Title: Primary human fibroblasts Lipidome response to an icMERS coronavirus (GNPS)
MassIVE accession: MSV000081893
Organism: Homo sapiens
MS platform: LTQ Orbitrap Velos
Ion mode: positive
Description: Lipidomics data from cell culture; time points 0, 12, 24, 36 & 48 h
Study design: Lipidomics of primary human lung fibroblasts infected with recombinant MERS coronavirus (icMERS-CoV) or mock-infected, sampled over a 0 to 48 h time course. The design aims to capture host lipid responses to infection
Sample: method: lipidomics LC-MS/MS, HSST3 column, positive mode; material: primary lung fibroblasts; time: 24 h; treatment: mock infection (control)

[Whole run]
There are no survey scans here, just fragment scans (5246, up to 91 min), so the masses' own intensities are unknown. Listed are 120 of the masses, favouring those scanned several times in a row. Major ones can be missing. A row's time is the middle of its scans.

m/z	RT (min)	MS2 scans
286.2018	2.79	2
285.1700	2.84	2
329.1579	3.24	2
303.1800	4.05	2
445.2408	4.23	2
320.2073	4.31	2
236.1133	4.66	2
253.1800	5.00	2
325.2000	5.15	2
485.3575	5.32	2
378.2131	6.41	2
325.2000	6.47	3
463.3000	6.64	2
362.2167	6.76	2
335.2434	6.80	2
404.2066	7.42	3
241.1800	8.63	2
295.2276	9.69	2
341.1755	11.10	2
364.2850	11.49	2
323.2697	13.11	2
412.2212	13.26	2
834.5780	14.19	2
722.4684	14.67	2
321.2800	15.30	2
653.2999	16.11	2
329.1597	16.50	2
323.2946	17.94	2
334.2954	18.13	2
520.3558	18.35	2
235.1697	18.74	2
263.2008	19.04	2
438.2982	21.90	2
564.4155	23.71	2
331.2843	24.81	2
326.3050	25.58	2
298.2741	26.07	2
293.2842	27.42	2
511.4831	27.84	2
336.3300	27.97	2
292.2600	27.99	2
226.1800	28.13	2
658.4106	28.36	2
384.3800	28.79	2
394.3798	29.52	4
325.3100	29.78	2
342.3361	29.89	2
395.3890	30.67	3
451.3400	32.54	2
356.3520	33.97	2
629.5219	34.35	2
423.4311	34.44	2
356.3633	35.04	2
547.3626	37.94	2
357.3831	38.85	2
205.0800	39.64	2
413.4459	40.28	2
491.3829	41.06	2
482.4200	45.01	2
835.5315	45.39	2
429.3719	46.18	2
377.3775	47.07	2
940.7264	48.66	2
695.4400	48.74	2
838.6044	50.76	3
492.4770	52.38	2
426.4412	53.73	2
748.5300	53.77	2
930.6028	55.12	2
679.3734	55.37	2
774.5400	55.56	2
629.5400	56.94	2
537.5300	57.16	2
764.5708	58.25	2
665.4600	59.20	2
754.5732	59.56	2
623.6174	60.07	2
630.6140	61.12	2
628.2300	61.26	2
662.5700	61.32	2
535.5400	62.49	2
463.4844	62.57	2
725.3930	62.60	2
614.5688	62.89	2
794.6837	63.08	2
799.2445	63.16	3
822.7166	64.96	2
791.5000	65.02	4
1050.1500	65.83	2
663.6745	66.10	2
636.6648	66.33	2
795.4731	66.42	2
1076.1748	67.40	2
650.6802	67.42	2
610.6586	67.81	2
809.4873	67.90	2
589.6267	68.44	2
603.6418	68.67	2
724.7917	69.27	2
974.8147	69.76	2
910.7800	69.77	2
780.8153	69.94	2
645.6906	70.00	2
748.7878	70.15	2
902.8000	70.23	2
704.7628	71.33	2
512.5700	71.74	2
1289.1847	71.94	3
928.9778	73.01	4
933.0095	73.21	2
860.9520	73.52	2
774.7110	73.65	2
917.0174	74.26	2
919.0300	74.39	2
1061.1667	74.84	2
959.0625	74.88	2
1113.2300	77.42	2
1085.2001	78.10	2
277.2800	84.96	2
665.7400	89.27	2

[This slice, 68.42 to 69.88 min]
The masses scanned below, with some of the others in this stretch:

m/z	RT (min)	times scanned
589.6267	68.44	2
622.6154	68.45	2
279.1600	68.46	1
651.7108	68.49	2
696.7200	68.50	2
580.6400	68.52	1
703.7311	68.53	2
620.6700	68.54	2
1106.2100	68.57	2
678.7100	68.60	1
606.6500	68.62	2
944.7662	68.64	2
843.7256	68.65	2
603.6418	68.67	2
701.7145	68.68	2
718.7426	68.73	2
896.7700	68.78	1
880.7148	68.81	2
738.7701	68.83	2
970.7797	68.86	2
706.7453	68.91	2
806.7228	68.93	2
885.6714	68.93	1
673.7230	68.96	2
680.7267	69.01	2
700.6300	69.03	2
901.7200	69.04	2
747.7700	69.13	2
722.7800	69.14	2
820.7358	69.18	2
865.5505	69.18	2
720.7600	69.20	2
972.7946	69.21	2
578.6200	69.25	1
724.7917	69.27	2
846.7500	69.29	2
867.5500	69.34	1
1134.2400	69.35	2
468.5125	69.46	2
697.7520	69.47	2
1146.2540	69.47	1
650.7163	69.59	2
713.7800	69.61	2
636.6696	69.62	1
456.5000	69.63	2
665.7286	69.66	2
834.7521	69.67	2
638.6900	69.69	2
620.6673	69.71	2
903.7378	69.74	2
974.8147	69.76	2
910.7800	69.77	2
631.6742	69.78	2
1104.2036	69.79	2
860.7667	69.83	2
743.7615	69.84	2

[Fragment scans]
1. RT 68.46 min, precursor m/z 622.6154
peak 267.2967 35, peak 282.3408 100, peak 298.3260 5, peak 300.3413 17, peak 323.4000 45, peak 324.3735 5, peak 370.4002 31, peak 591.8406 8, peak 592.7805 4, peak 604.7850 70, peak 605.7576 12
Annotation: Ion formula probably C40H80NO3+. This scan alone may not settle the call.

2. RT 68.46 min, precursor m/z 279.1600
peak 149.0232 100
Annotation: Ion C16H23O4+, likely [M+H]+ of C16H22O4; structure open.
Candidates for C16H22O4 [M+H]+, with the chance of each:
Dibutyl phthalate, CCCCOC(=O)c1ccccc1C(=O)OCCCC, p=0.31
Octyl hydrogen phthalate, CCCCCCCCOC(=O)c1ccccc1C(=O)O, p=0.05
Diisobutyl phthalate, CC(C)COC(=O)c1ccccc1C(=O)OCC(C)C, p=0.04
something else, p=0.60
Assigned peaks:
149.0232 C8H5O3+

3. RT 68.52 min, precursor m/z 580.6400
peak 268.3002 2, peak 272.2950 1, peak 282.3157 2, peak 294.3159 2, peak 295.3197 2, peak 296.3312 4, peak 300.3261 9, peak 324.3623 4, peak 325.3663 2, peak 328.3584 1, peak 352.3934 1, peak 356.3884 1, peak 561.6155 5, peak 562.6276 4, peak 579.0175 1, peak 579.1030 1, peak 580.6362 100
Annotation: Ion C39H82NO+, likely [M+H]+ of C39H81NO; structure open.
Assigned peaks:
268.3002 C18H38N+
272.2950 C17H38NO+
282.3157 C19H40N+
294.3159 C20H40N+
296.3312 C20H42N+
300.3261 C19H42NO+
324.3623 C22H46N+
328.3584 C21H46NO+
352.3934 C24H50N+
356.3884 C23H50NO+
562.6276 C39H80N+ loss of H2O
580.6362 C39H82NO+ precursor

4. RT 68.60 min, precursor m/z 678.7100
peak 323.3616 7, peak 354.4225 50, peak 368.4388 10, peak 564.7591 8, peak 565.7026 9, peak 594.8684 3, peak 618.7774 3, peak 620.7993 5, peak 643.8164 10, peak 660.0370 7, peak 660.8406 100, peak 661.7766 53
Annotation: Ion formula C45H92NO2+; adduct and structure open. This scan alone may not settle the call.

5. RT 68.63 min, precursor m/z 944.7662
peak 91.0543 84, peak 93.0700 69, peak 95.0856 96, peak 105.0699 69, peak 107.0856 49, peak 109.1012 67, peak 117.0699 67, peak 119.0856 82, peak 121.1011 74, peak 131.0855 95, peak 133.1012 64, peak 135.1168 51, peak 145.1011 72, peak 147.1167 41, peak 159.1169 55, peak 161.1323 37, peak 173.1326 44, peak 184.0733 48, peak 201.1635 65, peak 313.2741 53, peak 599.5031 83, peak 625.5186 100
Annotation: Level 3: TG 58:10 | C61H98O6 | [M+NH4]+. Only the total of carbons and double bonds is known.
Assigned peaks:
91.0543 C7H7+
93.0700 C7H9+
95.0856 C7H11+
105.0699 C8H9+
107.0856 C8H11+
109.1012 C8H13+
117.0699 C9H9+
119.0856 C9H11+
121.1011 C9H13+
131.0855 C10H11+
133.1012 C10H13+
135.1168 C10H15+
145.1011 C11H13+
147.1167 C11H15+
159.1169 C12H15+
161.1323 C12H17+
173.1326 C13H17+
201.1635 C15H21+
313.2741 C19H37O3+
599.5031 C39H67O4+
625.5186 C41H69O4+

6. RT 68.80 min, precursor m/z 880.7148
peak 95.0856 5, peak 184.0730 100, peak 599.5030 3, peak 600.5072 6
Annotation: Lipid: PC O-44:4 (C52H98NO7P, [M+H]+).
Assigned peaks:
95.0856 C7H11+
184.0730 C5H15NO4P+
600.5072 C35H71NO4P+

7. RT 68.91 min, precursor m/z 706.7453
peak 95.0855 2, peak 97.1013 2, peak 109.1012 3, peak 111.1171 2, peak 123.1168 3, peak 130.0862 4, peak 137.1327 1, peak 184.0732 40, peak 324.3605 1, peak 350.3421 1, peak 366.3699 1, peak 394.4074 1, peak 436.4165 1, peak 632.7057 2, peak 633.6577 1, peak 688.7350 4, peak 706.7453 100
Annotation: Losses from the precursor: H2O to 688.7350. By mass alone: 123.1168 C9H15+, 109.1012 C8H13+, 97.1013 C7H13+, 95.0855 C7H11+. No confident formula. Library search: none.

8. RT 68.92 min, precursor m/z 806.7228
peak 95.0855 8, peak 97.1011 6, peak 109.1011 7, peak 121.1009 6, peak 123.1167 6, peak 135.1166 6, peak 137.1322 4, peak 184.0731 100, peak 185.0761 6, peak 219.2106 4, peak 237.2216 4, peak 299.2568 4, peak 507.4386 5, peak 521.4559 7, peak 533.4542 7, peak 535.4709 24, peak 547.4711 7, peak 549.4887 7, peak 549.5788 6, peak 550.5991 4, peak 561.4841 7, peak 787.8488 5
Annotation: Lipid: TG 47:2 (C50H92O6, [M+NH4]+).
Assigned peaks:
95.0855 C7H11+
97.1011 C7H13+
109.1011 C8H13+
121.1009 C9H13+
123.1167 C9H15+
135.1166 C10H15+
137.1322 C10H17+
237.2216 C16H29O+
507.4386 C32H59O4+
521.4559 C33H61O4+
533.4542 C34H61O4+
535.4709 C34H63O4+
547.4711 C35H63O4+
549.4887 C35H65O4+
561.4841 C36H65O4+

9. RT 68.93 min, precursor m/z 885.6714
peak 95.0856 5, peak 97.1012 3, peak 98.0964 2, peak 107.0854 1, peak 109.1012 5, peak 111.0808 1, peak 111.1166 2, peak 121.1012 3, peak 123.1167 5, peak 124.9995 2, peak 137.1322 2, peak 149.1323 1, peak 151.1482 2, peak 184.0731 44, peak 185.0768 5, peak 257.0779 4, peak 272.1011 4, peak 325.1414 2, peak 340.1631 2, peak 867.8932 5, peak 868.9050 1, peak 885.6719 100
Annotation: By mass alone: 123.1167 C9H15+, 121.1012 C9H13+, 109.1012 C8H13+, 97.1012 C7H13+, 95.0856 C7H11+. No confident formula. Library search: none.

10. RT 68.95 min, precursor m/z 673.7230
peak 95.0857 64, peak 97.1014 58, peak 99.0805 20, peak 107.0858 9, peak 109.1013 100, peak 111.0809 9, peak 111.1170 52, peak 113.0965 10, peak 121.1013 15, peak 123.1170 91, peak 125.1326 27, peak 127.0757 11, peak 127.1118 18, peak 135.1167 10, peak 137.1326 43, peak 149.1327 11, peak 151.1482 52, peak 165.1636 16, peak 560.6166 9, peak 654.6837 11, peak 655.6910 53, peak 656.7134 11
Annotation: By mass alone: 165.1636 C12H21+, 151.1482 C11H19+, 149.1327 C11H17+, 137.1326 C10H17+, 135.1167 C10H15+, 125.1326 C9H17+, 123.1170 C9H15+, 121.1013 C9H13+, 111.1170 C8H15+, 109.1013 C8H13+, 107.0858 C8H11+, 97.1014 C7H13+, 95.0857 C7H11+. Formula candidates: C47H93O+ 0.33. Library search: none.

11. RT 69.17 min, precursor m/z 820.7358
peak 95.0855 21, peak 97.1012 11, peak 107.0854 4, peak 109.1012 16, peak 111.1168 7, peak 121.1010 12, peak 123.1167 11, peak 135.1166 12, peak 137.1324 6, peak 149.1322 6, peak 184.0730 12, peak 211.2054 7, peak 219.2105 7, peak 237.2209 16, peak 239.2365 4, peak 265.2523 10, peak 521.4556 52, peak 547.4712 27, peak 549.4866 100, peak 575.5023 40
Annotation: triacylglycerol; TG 48:2; C51H94O6; [M+NH4]+.
Assigned peaks:
95.0855 C7H11+
97.1012 C7H13+
109.1012 C8H13+
111.1168 C8H15+
121.1010 C9H13+
123.1167 C9H15+
135.1166 C10H15+
137.1324 C10H17+
149.1322 C11H17+
211.2054 C14H27O+
219.2105 C16H27+
237.2209 C16H29O+
239.2365 C16H31O+
265.2523 C18H33O+
521.4556 C33H61O4+
547.4712 C35H63O4+
549.4866 C35H65O4+
575.5023 C37H67O4+

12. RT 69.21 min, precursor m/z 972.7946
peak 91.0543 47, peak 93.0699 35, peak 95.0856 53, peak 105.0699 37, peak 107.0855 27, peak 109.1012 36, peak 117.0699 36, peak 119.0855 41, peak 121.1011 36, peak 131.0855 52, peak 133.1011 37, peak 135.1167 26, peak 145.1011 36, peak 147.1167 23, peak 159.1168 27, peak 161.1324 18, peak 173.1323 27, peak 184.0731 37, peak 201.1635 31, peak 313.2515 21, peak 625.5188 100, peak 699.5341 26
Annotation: [M+NH4]+ of TG 60:10, C63H102O6 (rule-based lipid annotation).
Assigned peaks:
91.0543 C7H7+
93.0699 C7H9+
95.0856 C7H11+
105.0699 C8H9+
107.0855 C8H11+
109.1012 C8H13+
117.0699 C9H9+
119.0855 C9H11+
121.1011 C9H13+
131.0855 C10H11+
133.1011 C10H13+
135.1167 C10H15+
145.1011 C11H13+
147.1167 C11H15+
159.1168 C12H15+
161.1324 C12H17+
173.1323 C13H17+
201.1635 C15H21+
313.2515 C22H33O+
625.5188 C41H69O4+
699.5341 C47H71O4+

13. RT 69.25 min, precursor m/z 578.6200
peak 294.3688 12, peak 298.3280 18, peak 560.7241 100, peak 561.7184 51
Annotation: Reads as inorganic or metal-containing ion. This scan alone may not settle the call.

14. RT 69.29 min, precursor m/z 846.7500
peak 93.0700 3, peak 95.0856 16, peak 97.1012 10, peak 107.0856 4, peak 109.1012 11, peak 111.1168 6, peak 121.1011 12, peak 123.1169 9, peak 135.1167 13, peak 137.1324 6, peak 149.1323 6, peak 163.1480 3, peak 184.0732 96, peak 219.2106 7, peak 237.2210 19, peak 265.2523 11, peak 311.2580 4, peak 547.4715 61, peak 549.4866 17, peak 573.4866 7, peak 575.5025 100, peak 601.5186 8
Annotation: triacylglycerol; TG 50:3; C53H96O6; [M+NH4]+.
Assigned peaks:
95.0856 C7H11+
97.1012 C7H13+
109.1012 C8H13+
111.1168 C8H15+
121.1011 C9H13+
123.1169 C9H15+
135.1167 C10H15+
137.1324 C10H17+
149.1323 C11H17+
219.2106 C16H27+
237.2210 C16H29O+
265.2523 C18H33O+
311.2580 C19H35O3+
547.4715 C35H63O4+
549.4866 C35H65O4+
573.4866 C37H65O4+
575.5025 C37H67O4+
601.5186 C39H69O4+

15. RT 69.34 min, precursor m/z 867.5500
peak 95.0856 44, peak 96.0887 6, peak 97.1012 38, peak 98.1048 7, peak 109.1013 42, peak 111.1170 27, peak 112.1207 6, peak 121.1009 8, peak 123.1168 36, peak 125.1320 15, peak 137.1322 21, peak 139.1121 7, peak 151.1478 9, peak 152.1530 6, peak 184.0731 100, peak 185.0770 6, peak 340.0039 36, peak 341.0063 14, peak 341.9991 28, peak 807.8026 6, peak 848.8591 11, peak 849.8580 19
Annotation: By mass alone: 137.1322 C10H17+, 125.1320 C9H17+, 123.1168 C9H15+, 121.1009 C9H13+, 111.1170 C8H15+, 109.1013 C8H13+, 97.1012 C7H13+, 95.0856 C7H11+. No confident formula. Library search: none.

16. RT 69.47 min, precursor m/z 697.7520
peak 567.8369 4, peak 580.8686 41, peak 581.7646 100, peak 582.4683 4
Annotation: Reads as inorganic or metal-containing ion. This scan alone may not settle the call.

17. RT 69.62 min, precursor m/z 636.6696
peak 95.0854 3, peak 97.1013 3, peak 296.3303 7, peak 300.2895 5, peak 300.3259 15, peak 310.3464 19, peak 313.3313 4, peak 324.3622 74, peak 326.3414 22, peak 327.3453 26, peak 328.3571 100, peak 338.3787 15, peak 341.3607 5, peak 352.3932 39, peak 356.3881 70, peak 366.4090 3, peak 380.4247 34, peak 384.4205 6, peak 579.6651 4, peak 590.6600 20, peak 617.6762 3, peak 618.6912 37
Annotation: Formula candidates: C42H86NO2+ 0.20. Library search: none.

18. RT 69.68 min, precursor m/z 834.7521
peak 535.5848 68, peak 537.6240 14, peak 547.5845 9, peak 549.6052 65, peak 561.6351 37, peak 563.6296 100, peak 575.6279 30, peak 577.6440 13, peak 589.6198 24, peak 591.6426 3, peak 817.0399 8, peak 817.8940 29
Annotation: Ion formula probably C52H100NO6+. This scan alone may not settle the call.

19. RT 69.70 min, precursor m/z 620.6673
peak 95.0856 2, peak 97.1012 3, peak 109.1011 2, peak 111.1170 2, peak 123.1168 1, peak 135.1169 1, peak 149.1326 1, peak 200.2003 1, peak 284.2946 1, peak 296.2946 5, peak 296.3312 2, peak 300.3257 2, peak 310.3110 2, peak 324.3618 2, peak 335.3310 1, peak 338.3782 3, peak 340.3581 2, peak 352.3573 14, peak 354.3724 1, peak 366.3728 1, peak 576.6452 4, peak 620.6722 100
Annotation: Ion formula probably C42H86NO+.
Assigned peaks:
95.0856 C7H11+
97.1012 C7H13+
109.1011 C8H13+
111.1170 C8H15+
123.1168 C9H15+
135.1169 C10H15+
149.1326 C11H17+
200.2003 C12H26NO+
284.2946 C18H38NO+
296.2946 C19H38NO+
296.3312 C20H42N+
300.3257 C19H42NO+
310.3110 C20H40NO+
324.3618 C22H46N+
335.3310 C23H43O+
338.3782 C23H48N+
340.3581 C22H46NO+
352.3573 C23H46NO+
354.3724 C23H48NO+
366.3728 C24H48NO+
576.6452 C40H82N+ loss of C2H4O
620.6722 C42H86NO+ precursor

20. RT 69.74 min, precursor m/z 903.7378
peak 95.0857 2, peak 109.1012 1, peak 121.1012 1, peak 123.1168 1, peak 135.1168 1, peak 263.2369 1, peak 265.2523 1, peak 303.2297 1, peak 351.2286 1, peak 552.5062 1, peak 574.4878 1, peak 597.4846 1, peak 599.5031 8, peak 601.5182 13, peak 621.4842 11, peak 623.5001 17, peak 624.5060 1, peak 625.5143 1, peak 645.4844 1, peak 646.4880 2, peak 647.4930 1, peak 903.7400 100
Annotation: Ion C57H100NaO6+, likely [M+Na]+ of C57H100O6; structure open. Likely class: Glycerolipids.
Assigned peaks:
95.0857 C7H11+
109.1012 C8H13+
121.1012 C9H13+
123.1168 C9H15+
135.1168 C10H15+
263.2369 C18H31O+
645.4844 C41H66NaO4+
903.7400 C57H100NaO6+ precursor

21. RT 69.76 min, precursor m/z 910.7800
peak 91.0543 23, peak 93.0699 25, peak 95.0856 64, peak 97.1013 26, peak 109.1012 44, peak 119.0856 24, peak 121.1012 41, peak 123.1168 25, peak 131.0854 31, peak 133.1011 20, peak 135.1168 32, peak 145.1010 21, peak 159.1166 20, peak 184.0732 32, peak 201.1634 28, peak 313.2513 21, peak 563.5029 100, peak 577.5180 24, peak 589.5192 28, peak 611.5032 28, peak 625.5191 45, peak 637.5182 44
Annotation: Level 3: TG 55:6 | C58H100O6 | [M+NH4]+. Sum composition; the individual chains are not resolved.
Assigned peaks:
91.0543 C7H7+
93.0699 C7H9+
95.0856 C7H11+
97.1013 C7H13+
109.1012 C8H13+
119.0856 C9H11+
121.1012 C9H13+
123.1168 C9H15+
131.0854 C10H11+
133.1011 C10H13+
135.1168 C10H15+
145.1010 C11H13+
159.1166 C12H15+
201.1634 C15H21+
313.2513 C22H33O+
563.5029 C36H67O4+
577.5180 C37H69O4+
589.5192 C38H69O4+
611.5032 C40H67O4+
625.5191 C41H69O4+
637.5182 C42H69O4+

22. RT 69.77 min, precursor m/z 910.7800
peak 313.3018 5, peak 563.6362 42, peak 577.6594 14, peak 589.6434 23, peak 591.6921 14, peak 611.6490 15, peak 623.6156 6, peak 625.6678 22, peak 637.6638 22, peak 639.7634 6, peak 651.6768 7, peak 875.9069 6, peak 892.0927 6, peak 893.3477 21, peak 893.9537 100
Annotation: Ion formula probably C58H104NO6+. This scan alone may not settle the call.

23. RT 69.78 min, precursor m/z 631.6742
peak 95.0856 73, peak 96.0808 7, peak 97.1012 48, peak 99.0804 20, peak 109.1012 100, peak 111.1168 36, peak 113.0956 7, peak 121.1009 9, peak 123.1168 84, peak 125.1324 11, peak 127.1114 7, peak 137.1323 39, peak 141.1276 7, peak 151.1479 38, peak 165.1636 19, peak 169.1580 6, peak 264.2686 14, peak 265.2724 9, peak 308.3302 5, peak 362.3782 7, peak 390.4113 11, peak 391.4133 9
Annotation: Ion formula probably C44H87O+.
Assigned peaks:
95.0856 C7H11+
97.1012 C7H13+
99.0804 C6H11O+
109.1012 C8H13+
111.1168 C8H15+
113.0956 C7H13O+
121.1009 C9H13+
123.1168 C9H15+
125.1324 C9H17+
127.1114 C8H15O+
137.1323 C10H17+
141.1276 C9H17O+
151.1479 C11H19+
165.1636 C12H21+
169.1580 C11H21O+

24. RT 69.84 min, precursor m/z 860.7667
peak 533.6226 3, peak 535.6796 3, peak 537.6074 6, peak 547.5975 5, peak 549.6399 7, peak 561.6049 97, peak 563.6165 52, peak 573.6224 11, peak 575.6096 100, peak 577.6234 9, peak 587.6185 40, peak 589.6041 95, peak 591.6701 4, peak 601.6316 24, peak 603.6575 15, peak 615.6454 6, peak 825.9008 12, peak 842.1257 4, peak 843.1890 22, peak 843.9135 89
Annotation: Ion formula C54H102NO6+; adduct and structure open. This scan alone may not settle the call.

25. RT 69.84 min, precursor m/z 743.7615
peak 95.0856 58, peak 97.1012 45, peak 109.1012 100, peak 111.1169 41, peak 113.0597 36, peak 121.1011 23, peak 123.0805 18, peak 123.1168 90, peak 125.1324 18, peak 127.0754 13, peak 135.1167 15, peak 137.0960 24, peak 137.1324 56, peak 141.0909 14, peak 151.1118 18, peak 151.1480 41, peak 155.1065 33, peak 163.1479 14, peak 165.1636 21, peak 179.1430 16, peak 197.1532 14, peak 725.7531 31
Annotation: Losses from the precursor: H2O to 725.7531. Formula candidates: C51H99O2+ 0.90. The first would be C51H98O2 as [M+H]+. Assuming C51H99O2+: fragments: 725.7531 C51H97O+, 197.1532 C12H21O2+, 179.1430 C12H19O+, 165.1636 C12H21+, 163.1479 C12H19+, 155.1065 C9H15O2+, 151.1480 C11H19+, 151.1118 C10H15O+, 141.0909 C8H13O2+, 137.1324 C10H17+, 137.0960 C9H13O+, 135.1167 C10H15+, 127.0754 C7H11O2+, 125.1324 C9H17+, 123.1168 C9H15+, 123.0805 C8H11O+, 121.1011 C9H13+, 113.0597 C6H9O2+, 111.1169 C8H15+, 109.1012 C8H13+, 97.1012 C7H13+, 95.0856 C7H11+. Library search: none.

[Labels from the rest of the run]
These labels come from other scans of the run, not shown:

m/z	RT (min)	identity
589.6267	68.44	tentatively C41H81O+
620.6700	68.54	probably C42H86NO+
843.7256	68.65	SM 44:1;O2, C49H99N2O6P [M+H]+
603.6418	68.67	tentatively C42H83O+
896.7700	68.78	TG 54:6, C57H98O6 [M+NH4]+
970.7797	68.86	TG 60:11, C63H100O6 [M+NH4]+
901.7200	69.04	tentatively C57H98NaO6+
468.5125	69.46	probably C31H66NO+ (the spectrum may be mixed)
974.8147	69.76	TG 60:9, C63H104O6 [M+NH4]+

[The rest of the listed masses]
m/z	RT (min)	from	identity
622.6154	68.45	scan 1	tentatively C40H80NO3+
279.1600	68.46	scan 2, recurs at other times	probably C16H22O4 [M+H]+ (perhaps background, or a peak's tail)
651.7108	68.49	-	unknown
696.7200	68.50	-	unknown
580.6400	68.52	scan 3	probably C39H81NO [M+H]+
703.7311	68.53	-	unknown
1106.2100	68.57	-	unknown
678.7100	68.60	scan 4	probably C45H92NO2+
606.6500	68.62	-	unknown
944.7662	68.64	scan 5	TG 58:10, C61H98O6 [M+NH4]+
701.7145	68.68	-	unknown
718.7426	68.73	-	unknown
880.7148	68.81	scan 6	PC O-44:4, C52H98NO7P [M+H]+
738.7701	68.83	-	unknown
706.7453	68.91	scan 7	unknown
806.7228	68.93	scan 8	TG 47:2, C50H92O6 [M+NH4]+
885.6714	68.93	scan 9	unknown
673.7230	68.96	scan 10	unknown
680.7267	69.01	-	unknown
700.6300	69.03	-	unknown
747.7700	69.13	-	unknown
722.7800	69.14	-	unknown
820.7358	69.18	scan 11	TG 48:2, C51H94O6 [M+NH4]+
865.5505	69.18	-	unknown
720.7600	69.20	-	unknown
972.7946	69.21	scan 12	TG 60:10, C63H102O6 [M+NH4]+
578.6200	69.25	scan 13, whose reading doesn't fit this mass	unknown
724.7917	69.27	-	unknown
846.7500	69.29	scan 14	TG 50:3, C53H96O6 [M+NH4]+
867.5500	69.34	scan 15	unknown
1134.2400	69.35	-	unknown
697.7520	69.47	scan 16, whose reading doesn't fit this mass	unknown
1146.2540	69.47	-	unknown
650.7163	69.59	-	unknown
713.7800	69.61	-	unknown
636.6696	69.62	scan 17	unknown
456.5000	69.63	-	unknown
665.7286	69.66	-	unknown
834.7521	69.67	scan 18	tentatively C52H100NO6+
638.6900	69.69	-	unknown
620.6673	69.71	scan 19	tentatively C42H86NO+
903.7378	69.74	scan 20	probably C57H100O6 [M+Na]+
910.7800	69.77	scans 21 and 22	TG 55:6, C58H100O6 [M+NH4]+
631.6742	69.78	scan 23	tentatively C44H87O+
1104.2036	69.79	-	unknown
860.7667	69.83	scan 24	probably C54H102NO6+
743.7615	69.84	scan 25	unknown